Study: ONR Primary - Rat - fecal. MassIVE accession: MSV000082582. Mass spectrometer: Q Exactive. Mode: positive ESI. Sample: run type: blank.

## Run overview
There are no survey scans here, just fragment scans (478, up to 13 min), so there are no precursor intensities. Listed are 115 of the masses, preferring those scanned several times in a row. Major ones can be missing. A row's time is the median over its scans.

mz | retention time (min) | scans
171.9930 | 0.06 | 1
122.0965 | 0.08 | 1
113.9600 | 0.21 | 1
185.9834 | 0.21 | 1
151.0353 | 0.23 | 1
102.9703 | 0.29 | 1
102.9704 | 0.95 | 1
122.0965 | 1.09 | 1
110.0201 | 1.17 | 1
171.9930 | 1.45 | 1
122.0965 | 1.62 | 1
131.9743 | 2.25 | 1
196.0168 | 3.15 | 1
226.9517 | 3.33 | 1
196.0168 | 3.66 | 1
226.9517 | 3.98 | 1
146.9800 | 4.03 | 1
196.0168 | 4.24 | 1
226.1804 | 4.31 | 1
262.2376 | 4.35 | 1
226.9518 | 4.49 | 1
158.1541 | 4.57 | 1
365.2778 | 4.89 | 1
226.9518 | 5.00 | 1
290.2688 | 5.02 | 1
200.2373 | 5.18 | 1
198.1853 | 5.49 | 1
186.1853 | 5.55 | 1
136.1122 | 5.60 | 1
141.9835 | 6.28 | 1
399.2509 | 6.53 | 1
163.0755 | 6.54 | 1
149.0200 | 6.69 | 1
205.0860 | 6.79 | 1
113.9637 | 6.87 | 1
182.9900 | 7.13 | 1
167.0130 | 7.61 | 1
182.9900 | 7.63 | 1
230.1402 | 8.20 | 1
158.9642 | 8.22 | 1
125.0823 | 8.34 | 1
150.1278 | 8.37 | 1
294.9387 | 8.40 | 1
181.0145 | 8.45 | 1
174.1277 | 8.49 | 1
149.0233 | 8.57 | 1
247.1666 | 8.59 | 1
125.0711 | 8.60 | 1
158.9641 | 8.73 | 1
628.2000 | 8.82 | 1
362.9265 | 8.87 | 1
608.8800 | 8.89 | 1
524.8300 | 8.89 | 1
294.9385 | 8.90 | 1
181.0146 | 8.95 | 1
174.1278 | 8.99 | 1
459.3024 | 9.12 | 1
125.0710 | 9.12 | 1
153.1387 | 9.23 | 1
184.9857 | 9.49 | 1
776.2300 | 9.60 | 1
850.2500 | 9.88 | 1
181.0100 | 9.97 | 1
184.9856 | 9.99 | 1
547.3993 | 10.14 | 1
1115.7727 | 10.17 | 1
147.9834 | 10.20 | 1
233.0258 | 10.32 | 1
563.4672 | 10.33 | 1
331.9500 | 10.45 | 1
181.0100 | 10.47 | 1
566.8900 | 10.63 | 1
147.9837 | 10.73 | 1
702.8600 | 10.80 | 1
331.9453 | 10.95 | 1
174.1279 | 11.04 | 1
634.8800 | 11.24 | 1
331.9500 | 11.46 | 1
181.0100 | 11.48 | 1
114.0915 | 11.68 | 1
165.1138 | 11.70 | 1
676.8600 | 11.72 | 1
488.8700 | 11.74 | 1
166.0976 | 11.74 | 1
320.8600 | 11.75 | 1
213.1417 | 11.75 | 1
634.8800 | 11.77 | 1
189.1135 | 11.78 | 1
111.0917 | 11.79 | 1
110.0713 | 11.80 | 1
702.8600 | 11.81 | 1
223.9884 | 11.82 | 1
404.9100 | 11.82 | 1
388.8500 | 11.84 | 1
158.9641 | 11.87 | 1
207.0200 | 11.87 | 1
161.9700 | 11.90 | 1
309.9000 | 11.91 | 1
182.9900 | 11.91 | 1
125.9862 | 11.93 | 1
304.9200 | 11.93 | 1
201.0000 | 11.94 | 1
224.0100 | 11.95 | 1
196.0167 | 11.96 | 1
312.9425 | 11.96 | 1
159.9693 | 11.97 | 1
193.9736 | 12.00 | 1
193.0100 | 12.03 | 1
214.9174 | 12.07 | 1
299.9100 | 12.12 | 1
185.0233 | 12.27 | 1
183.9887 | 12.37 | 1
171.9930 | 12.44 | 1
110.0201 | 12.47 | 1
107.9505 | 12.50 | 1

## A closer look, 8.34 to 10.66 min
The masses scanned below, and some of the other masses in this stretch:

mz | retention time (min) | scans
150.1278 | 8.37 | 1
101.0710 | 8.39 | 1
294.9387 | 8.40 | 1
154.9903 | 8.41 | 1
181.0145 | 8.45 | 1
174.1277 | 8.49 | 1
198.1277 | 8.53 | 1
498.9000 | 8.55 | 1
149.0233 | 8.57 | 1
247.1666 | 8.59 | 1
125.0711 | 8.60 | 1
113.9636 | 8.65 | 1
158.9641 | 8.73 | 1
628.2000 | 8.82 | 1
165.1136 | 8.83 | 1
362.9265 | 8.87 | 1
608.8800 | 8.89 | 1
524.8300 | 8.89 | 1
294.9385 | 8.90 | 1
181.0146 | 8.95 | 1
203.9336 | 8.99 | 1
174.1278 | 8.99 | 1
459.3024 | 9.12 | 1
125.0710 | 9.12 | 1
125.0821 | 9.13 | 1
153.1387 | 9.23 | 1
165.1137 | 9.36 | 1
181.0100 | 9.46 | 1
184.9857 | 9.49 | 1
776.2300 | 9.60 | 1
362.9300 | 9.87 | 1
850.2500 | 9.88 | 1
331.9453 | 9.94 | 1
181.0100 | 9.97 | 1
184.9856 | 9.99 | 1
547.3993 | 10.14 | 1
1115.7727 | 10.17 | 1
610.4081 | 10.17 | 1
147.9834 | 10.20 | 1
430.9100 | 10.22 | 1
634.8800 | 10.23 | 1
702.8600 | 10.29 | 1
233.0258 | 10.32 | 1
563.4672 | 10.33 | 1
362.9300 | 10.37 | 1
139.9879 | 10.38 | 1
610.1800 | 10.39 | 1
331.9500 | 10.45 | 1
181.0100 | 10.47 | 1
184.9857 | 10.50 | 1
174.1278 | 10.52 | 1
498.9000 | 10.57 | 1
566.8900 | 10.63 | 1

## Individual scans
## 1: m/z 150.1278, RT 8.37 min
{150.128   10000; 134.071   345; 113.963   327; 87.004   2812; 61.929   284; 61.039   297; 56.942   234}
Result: Composition C10H16N+; not identified further.

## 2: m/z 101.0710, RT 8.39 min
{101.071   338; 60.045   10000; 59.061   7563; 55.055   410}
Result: Ion formula probably C4H9N2O+. (p = 0.69).
Fragment ions: 59.061 C2H7N2+ (C2H2O lost); 60.045 C2H6NO+ (C2H3N lost); 101.071 C4H9N2O+ precursor

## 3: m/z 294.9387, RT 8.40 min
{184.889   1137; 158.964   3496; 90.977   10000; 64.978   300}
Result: Reads as salt cluster ion. (p = 0.80)

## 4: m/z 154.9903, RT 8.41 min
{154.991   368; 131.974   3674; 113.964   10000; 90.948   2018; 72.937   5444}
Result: Reads as inorganic or metal-containing ion. (p = 0.80)

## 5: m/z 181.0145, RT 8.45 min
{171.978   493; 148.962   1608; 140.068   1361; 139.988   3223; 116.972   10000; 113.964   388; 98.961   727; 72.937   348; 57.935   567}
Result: Reads as inorganic or metal-containing ion. (p = 0.80)

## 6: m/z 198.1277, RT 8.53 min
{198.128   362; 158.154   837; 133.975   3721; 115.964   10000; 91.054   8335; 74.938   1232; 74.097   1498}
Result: Composition C14H16N+; not identified further. Some main peaks are unassigned, so the spectrum may be mixed.

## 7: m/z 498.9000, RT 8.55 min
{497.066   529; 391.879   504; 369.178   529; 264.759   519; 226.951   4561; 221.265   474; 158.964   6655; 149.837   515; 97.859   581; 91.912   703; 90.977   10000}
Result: Reads as salt cluster ion. (p = 0.96)

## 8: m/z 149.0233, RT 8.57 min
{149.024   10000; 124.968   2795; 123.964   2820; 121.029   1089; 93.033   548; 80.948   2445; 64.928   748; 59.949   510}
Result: Composition C8H5O3+; not identified further.

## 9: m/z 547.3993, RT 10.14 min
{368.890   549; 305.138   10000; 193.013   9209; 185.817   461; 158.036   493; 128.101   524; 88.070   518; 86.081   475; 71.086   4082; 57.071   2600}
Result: Likely formula C33H54O6 ([M+H]+, ion C33H55O6+). (p = 0.99). Class: Benzene and substituted derivatives.
Fragment ions: 57.071 C4H9+; 71.086 C5H11+; 193.013 C9H5O5+; 305.138 C17H21O5+

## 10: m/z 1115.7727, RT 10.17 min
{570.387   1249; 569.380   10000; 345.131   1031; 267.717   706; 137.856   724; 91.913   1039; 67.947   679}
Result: Appears at about the same time as scan 9, and together they fit one molecule, C33H54O6, as [M+H]+ there and [2M+Na]+ here. That would make the ion C66H108NaO12+.

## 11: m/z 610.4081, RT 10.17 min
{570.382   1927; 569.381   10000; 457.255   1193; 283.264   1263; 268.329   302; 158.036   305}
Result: Ion formula probably C35H57NNaO6+. This ion alone may not settle the call. (p = 0.62).
Fragment ions: 283.264 C18H35O2+; 457.255 C25H38NaO6+

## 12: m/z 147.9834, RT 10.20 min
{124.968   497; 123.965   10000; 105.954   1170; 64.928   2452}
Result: Reads as inorganic or metal-containing ion. (p = 0.80)

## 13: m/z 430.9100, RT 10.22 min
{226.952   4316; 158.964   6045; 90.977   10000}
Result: Reads as salt cluster ion. (p = 0.80)

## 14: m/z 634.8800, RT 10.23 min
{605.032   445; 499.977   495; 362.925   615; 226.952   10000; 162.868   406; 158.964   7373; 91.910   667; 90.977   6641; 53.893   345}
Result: Reads as salt cluster ion. (p = 0.80)

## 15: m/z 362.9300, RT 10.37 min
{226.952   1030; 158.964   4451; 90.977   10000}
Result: Reads as salt cluster ion. (p = 0.97)

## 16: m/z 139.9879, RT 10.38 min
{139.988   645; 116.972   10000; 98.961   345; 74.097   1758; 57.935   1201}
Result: Reads as inorganic or metal-containing ion. (p = 0.80)

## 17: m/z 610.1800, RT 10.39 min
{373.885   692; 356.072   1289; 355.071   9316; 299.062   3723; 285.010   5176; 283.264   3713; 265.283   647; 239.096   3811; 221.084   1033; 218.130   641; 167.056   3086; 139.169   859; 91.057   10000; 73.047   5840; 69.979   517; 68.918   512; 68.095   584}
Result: Reads as siloxane background ion. (p = 0.95)

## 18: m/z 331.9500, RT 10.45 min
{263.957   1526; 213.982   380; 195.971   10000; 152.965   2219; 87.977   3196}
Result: Reads as inorganic or metal-containing ion. (p = 0.80)

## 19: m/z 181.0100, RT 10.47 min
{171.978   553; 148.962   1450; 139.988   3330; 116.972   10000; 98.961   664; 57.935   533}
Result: Reads as inorganic or metal-containing ion. (p = 0.80)

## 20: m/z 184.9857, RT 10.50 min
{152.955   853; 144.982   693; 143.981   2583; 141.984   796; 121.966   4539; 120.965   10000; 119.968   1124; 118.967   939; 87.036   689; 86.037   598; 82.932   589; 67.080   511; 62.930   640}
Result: Reads as inorganic or metal-containing ion. (p = 0.80)

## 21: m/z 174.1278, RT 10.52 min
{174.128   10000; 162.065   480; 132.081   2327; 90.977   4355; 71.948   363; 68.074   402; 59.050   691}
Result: Composition C12H16N+; not identified further. A better scan would help confirm this.

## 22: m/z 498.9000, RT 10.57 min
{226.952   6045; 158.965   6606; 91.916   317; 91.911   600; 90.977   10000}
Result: Reads as salt cluster ion. (p = 0.96)

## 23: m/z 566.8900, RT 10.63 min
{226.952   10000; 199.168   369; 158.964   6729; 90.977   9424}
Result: Reads as salt cluster ion. (p = 0.80)

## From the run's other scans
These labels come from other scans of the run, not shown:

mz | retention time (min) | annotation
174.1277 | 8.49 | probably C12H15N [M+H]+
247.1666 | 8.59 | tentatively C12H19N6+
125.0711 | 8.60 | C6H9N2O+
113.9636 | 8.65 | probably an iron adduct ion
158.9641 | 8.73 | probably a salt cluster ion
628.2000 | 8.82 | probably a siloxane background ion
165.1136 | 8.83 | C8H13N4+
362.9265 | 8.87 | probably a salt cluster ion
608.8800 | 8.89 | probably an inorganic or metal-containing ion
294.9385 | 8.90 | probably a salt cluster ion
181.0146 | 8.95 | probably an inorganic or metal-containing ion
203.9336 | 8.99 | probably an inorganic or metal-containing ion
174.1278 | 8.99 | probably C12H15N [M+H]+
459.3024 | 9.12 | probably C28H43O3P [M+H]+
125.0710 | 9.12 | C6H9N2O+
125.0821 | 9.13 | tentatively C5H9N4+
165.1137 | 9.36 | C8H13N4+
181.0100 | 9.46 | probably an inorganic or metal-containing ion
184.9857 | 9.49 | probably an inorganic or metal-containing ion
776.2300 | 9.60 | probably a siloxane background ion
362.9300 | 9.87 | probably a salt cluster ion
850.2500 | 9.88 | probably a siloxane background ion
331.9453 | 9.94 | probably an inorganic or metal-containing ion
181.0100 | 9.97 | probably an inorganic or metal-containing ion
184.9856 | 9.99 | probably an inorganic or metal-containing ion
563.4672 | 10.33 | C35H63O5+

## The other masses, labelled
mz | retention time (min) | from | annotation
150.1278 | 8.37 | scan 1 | probably C10H16N+
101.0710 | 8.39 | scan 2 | tentatively C4H9N2O+
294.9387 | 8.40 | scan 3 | probably a salt cluster ion
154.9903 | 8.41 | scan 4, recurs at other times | probably an inorganic or metal-containing ion (perhaps background, or a peak's tail)
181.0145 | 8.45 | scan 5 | probably an inorganic or metal-containing ion
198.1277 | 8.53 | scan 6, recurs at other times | probably C14H16N+ (the spectrum may be mixed) (perhaps background, or a peak's tail)
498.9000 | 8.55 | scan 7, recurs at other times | probably a salt cluster ion (perhaps background, or a peak's tail)
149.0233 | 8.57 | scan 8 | probably C8H5O3+
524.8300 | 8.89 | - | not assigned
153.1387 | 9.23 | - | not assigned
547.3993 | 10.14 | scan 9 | probably C33H54O6 [M+H]+
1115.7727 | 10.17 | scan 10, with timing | probably [2M+Na]+ of the molecule that gives 547.3993 (C33H54O6)
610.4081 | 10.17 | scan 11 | tentatively C35H57NNaO6+
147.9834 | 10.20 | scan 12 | probably an inorganic or metal-containing ion
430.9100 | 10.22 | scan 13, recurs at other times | probably a salt cluster ion (perhaps background, or a peak's tail)
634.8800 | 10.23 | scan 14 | probably a salt cluster ion
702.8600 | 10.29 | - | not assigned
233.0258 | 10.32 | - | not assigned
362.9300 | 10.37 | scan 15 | probably a salt cluster ion
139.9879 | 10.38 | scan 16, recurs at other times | probably an inorganic or metal-containing ion (perhaps background, or a peak's tail)
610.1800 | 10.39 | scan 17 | probably a siloxane background ion
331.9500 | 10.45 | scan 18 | probably an inorganic or metal-containing ion
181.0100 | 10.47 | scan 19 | probably an inorganic or metal-containing ion
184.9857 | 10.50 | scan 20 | probably an inorganic or metal-containing ion
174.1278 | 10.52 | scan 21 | probably C12H16N+
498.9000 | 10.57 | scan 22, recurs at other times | probably a salt cluster ion (perhaps background, or a peak's tail)
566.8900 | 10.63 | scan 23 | probably a salt cluster ion

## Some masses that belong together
- At 10.14 min, 2 masses probably come from one molecule, C33H54O6: 547.3993 [M+H]+ and 1115.7727 [2M+Na]+.